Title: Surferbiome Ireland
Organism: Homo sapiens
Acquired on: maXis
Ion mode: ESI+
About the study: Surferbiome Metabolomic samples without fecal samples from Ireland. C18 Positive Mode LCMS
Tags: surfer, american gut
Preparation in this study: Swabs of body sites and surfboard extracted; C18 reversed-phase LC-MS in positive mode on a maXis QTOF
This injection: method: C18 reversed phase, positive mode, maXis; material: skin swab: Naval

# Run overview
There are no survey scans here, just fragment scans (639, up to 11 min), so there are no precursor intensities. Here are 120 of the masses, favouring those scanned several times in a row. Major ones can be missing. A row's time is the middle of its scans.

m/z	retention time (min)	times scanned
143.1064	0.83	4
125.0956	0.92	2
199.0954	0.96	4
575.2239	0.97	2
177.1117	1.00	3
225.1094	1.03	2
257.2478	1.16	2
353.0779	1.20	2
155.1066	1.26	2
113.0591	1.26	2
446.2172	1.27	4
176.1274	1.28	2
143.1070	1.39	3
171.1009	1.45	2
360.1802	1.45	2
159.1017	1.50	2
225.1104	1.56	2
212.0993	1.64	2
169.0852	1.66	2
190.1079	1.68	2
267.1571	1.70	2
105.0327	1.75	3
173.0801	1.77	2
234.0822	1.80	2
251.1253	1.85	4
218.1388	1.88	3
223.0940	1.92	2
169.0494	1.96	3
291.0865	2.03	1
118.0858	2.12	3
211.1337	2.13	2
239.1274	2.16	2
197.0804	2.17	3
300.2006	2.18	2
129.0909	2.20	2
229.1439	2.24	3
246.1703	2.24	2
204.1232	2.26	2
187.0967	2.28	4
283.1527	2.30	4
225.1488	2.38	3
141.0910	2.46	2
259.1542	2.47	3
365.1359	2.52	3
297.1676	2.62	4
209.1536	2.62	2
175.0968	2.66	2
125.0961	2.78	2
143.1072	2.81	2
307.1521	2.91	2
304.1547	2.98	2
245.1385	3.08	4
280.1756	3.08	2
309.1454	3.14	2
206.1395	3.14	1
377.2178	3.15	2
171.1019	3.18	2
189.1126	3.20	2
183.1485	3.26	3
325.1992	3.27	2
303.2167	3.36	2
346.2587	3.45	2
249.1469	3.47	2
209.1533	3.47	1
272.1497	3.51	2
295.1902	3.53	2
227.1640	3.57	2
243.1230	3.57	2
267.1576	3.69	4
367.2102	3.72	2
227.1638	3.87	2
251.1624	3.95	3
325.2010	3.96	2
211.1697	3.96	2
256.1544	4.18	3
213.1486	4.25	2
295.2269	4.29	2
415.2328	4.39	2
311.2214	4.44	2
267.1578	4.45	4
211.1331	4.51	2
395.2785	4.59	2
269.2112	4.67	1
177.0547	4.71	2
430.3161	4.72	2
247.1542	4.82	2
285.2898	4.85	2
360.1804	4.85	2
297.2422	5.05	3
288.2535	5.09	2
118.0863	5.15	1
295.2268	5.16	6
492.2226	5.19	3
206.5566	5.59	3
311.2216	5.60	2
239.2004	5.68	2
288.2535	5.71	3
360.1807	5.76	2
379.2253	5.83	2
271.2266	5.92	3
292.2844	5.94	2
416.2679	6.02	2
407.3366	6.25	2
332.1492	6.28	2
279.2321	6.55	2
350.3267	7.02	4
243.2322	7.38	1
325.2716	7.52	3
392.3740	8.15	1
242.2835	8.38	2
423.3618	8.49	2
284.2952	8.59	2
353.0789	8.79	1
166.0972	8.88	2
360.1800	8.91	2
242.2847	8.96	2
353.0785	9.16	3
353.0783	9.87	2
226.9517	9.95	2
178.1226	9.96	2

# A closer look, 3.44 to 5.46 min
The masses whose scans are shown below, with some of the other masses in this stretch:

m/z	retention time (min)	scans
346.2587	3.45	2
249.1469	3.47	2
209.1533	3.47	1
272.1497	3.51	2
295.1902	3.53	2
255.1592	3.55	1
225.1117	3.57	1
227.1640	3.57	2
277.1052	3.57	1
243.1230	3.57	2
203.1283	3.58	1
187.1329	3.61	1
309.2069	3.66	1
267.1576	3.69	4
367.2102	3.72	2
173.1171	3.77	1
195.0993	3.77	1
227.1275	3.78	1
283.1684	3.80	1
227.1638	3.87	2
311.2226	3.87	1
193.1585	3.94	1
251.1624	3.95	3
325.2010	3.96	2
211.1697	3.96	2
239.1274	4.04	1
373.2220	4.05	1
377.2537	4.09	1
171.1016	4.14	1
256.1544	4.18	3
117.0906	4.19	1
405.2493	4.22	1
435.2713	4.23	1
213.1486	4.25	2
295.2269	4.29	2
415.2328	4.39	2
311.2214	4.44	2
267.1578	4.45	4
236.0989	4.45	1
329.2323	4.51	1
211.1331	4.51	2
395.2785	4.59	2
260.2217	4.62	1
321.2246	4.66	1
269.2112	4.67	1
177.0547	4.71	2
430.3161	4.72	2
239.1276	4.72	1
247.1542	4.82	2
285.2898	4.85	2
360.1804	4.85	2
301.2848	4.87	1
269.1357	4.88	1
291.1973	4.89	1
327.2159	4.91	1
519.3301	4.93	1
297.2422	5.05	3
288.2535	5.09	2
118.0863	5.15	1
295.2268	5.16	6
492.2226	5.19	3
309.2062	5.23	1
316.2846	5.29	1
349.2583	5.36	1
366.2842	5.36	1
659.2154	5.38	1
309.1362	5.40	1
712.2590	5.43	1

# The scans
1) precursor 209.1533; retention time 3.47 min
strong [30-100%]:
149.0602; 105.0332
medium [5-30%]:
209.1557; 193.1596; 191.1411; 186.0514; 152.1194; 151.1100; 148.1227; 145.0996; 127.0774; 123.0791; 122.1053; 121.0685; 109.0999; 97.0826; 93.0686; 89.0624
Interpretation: Best ion formula, uncertain: C13H21O2+. Some main peaks are unassigned, so the spectrum may be mixed.

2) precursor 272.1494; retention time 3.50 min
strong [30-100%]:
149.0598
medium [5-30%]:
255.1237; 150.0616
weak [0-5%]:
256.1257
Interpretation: The ion is C13H22NO5+. This scan alone may not settle the call.
Assigned peaks:
- 149.0598: C9H9O2+
- 255.1237: C13H19O5+ (NH3 lost)
Ranked candidates for C13H18O5 [M+NH4]+:
- 15% 2-[2-(2-hydroxyethoxy)ethoxy]ethyl benzoate, O=C(OCCOCCOCCO)c1ccccc1
- 85% other

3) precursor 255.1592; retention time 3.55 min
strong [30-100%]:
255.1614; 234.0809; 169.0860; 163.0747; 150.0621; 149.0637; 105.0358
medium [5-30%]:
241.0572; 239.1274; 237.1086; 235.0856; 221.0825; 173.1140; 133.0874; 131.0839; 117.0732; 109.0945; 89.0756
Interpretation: Best ion formula, uncertain: C14H23O4+. This ion alone may not settle the call. Some main peaks are unassigned, so the spectrum may be mixed.

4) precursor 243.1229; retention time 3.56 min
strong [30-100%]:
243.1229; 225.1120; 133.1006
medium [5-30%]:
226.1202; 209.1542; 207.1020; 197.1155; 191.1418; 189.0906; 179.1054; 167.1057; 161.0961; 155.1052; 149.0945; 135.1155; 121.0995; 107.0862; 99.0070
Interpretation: Ion C12H19O5+, likely [M+H]+ of C12H18O5; structure open.
Assigned peaks:
- 99.0070: C4H3O3+ (C8H16O2 lost)
- 107.0862: C8H11+ (C4H8O5 lost)
- 133.1006: C10H13+ (C2H6O5 lost)
- 161.0961: C11H13O+
- 167.1057: C10H15O2+ (C2H4O3 lost)
- 189.0906: C12H13O2+ (3 H2O lost)
- 207.1020: C12H15O3+ (2 H2O lost)
- 225.1120: C12H17O4+ (H2O lost)
- 226.1202: C12H18O4+•
- 243.1229: C12H19O5+ precursor

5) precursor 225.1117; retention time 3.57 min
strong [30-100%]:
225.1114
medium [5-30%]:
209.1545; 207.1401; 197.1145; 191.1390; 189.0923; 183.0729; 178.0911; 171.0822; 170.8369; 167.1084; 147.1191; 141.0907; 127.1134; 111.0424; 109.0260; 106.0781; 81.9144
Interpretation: Best ion formula, uncertain: C12H17O4+. This scan alone may not settle the call.

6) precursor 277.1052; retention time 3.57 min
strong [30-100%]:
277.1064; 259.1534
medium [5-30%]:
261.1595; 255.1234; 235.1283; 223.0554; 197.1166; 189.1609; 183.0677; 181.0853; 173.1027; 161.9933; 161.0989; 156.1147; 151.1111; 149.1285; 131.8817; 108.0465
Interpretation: Best ion formula, uncertain: C13H18NaO5+. This ion alone may not settle the call. Some main peaks are unassigned, so the spectrum may be mixed.

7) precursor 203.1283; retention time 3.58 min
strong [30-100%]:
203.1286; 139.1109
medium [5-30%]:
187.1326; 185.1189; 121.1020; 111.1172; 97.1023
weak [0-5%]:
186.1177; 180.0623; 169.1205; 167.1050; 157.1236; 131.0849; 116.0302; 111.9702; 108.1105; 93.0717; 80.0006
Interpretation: The ion is C10H19O4+. This scan alone may not settle the call.

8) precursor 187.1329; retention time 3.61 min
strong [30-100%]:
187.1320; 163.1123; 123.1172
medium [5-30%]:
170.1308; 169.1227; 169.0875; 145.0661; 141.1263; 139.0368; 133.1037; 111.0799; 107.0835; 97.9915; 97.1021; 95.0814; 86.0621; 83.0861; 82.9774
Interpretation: Ion C10H19O3+, likely [M+H]+ of C10H18O3; structure open.

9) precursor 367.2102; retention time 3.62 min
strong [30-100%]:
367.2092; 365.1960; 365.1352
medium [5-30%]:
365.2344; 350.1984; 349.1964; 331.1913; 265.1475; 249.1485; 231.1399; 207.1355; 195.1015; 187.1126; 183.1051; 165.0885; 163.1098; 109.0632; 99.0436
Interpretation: Best ion formula, uncertain: C20H31O6+. The call may need more than this one scan.

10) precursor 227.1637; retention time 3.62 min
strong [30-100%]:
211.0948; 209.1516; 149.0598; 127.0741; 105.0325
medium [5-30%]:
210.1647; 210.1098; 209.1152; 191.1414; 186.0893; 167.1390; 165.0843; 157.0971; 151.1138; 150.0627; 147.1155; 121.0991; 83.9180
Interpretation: Best ion formula, uncertain: C13H23O3+. This scan alone may not settle the call. Some main peaks are unassigned, so the spectrum may be mixed.

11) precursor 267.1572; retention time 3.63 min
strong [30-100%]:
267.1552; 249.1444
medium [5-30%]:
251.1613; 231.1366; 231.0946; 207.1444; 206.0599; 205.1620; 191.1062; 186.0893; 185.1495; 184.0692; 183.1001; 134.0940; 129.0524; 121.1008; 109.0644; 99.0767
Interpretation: Best ion formula, uncertain: C13H24NaO4+. This scan alone may not settle the call.

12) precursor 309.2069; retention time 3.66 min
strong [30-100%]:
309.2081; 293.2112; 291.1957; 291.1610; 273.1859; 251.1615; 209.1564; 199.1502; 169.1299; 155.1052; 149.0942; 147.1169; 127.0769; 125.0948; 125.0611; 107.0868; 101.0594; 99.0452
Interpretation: Best ion formula, uncertain: C18H29O4+. This scan alone may not settle the call.

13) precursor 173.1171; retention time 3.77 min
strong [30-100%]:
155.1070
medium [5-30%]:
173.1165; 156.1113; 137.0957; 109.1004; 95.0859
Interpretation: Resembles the [M+H]+ spectrum of delta-Decalactone (CCCCCC1CCCC(=O)O1, m/z 171.1380); the precursor differs by +O -CH2. Formula C9H16O3, [M+H]+. The formula is firmer than the structure.
Assigned peaks:
- 95.0859: C7H11+ (C2H6O3 lost)
- 109.1004: C8H13+ (CH2O2 + H2O lost)
- 137.0957: C9H13O+ (2 H2O lost)
- 155.1070: C9H15O2+ (H2O lost)
- 173.1165: C9H17O3+ precursor

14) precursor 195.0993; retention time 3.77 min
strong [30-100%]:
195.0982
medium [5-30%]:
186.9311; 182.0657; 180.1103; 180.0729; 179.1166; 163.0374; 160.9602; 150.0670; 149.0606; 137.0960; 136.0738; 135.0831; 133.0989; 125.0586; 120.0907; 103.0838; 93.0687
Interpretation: Comes out with scan 13, and together they fit one molecule, C9H16O3, as [M+H]+ there and [M+Na]+ here. That would make the ion C9H16NaO3+.

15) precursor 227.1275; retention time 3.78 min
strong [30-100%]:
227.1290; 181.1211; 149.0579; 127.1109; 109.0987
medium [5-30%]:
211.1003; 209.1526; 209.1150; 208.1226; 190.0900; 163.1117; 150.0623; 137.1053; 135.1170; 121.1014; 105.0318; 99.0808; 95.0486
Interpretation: Best ion formula, uncertain: C12H19O4+.

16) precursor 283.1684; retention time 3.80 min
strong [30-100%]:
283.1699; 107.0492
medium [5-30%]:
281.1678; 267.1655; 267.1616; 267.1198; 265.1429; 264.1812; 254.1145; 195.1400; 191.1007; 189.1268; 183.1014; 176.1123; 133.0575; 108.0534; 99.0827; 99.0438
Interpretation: Best ion formula, uncertain: C19H23O2+. This scan alone may not settle the call. Some main peaks are unassigned, so the spectrum may be mixed.

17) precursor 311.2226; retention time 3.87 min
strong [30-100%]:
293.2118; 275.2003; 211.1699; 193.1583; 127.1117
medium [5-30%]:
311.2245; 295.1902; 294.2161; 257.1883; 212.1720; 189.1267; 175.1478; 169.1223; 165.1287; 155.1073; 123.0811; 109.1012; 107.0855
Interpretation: The ion is C18H31O4+.
Assigned peaks:
- 107.0855: C8H11+
- 109.1012: C8H13+
- 123.0811: C8H11O+ (C10H20O3 lost)
- 127.1117: C8H15O+ (C10H16O3 lost)
- 155.1073: C9H15O2+ (C9H16O2 lost)
- 169.1223: C10H17O2+ (C8H14O2 lost)
- 175.1478: C13H19+ (C5H12O4 lost)
- 193.1583: C13H21O+ (C5H10O3 lost)
- 211.1699: C13H23O2+ (C5H8O2 lost)
- 257.1883: C18H25O+ (3 H2O lost)
- 275.2003: C18H27O2+ (2 H2O lost)
- 293.2118: C18H29O3+ (H2O lost)
- 295.1902: C17H27O4+ (CH4 lost)

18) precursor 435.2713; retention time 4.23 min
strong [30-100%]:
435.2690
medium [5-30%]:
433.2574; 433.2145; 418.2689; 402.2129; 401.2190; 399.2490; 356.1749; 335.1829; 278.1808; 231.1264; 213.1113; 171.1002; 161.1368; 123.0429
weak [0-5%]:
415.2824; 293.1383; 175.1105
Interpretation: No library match. No formula scored well. Neutral losses: 2 H2O to 399.2490.

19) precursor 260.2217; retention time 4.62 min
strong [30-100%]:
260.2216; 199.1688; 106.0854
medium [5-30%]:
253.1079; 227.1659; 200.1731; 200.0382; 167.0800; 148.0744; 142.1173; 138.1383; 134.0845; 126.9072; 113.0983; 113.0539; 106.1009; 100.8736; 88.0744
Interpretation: Best ion formula, uncertain: C14H30NO3+.

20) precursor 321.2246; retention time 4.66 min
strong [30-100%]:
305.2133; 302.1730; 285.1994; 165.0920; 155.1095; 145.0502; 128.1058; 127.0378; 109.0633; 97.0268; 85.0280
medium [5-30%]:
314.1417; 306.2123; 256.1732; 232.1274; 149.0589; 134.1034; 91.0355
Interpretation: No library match. No formula scored well. Low-mass fragments fit 85.0280 C4H5O2+.

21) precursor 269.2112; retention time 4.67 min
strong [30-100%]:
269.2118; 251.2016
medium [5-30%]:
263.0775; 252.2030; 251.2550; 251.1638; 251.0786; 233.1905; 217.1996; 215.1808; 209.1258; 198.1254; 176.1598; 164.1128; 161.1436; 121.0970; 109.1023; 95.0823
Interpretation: The ion is C16H29O3+.
Assigned peaks:
- 215.1808: C16H23+ (3 H2O lost)
- 233.1905: C16H25O+ (2 H2O lost)
- 251.2016: C16H27O2+ (H2O lost)
- 269.2118: C16H29O3+ precursor

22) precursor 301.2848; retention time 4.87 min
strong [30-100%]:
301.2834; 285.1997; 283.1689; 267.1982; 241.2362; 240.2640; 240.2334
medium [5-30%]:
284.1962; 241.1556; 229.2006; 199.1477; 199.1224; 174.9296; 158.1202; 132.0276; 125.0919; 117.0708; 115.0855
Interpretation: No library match. No formula scored well.

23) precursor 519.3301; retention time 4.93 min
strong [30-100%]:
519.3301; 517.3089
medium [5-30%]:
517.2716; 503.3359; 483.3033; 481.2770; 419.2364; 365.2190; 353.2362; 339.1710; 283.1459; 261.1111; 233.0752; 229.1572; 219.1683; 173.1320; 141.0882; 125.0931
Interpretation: Best ion formula, uncertain: C28H48NaO7+.

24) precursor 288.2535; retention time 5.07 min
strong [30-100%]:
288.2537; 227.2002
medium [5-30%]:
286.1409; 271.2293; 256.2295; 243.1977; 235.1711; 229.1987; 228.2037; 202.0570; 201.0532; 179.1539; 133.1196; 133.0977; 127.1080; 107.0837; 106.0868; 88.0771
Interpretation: [M+H]+ of C16H33NO3; a weak lead is Lauryl diethanolamide, CCCCCCCCCCCC(=O)N(CCO)CCO or something close to it.

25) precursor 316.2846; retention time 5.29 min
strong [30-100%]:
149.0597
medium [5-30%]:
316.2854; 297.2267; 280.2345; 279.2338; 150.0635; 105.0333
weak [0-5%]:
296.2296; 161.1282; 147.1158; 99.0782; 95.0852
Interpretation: Best ion formula, uncertain: C18H38NO3+.

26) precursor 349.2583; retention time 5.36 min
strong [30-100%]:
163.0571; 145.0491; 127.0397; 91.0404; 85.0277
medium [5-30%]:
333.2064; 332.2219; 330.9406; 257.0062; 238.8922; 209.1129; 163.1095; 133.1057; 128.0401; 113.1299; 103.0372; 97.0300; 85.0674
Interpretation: Ion C18H37O6+, likely [M+H]+ of C18H36O6; structure open. Some main peaks are unassigned, so the spectrum may be mixed.

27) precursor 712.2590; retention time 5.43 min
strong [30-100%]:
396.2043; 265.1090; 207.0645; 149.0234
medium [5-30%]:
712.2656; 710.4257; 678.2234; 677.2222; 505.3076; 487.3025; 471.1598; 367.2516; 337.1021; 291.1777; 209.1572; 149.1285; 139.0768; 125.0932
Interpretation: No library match. No formula scored well. Neutral losses: H2O + NH3 to 677.2222.

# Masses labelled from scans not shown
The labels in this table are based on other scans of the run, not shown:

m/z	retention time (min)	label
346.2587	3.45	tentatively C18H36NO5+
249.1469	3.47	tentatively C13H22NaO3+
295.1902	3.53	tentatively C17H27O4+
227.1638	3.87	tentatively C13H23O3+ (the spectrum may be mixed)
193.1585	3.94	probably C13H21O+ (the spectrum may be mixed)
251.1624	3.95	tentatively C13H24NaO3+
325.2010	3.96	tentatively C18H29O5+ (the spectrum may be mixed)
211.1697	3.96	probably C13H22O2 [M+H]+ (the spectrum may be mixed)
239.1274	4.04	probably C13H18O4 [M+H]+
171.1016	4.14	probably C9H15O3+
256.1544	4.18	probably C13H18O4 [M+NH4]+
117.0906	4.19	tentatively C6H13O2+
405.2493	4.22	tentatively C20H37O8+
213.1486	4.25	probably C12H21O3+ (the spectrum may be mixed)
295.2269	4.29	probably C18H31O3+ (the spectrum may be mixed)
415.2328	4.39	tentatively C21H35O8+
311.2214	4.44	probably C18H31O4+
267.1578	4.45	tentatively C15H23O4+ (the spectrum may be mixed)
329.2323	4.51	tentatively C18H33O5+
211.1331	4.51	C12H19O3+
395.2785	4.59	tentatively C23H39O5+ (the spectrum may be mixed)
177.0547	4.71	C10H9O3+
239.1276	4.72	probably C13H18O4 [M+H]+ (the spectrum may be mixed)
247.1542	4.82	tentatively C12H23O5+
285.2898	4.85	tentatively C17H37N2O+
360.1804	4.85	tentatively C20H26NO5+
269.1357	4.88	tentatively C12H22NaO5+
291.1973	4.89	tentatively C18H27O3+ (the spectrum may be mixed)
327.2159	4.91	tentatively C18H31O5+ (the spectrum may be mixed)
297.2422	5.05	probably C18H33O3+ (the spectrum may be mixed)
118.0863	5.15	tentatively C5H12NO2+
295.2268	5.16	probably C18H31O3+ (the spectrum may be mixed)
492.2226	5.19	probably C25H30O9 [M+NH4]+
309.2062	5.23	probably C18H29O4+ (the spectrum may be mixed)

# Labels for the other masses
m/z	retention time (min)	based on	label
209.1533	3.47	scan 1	tentatively C13H21O2+ (the spectrum may be mixed)
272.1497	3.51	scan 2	probably C13H22NO5+
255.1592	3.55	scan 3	tentatively C14H23O4+ (the spectrum may be mixed)
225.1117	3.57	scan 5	tentatively C12H17O4+
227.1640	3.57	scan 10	tentatively C13H23O3+ (the spectrum may be mixed)
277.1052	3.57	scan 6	tentatively C13H18NaO5+ (the spectrum may be mixed)
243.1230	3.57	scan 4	probably C12H18O5 [M+H]+
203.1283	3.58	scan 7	probably C10H19O4+
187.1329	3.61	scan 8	probably C10H18O3 [M+H]+
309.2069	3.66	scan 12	tentatively C18H29O4+
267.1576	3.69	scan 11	tentatively C13H24NaO4+
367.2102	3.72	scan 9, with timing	tentatively C20H31O6+, though it may just be [2M+Na]+ of the molecule that gives 173.1171 (C9H16O3)
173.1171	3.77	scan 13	probably C9H16O3 [M+H]+
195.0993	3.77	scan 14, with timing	probably [M+Na]+ of the molecule that gives 173.1171 (C9H16O3)
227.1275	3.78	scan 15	tentatively C12H19O4+
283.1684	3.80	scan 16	tentatively C19H23O2+ (the spectrum may be mixed)
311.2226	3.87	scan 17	C18H31O4+
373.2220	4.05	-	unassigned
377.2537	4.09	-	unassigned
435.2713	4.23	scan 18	unassigned
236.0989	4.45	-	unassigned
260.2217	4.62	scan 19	tentatively C14H30NO3+
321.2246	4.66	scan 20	unassigned
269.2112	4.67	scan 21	C16H29O3+
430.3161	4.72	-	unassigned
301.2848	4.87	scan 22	unassigned
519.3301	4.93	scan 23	tentatively C28H48NaO7+
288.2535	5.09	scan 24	tentatively Lauryl diethanolamide or an isomer, C16H33NO3 [M+H]+, usually a lab contaminant
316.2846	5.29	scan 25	tentatively C18H38NO3+
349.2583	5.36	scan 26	probably C18H36O6 [M+H]+ (the spectrum may be mixed)
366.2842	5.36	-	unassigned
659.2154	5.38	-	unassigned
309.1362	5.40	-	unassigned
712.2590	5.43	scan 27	unassigned

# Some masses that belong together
- At 3.77 min, 2 masses probably come from one molecule, C9H16O3: 173.1171 [M+H]+ and 195.0993 [M+Na]+.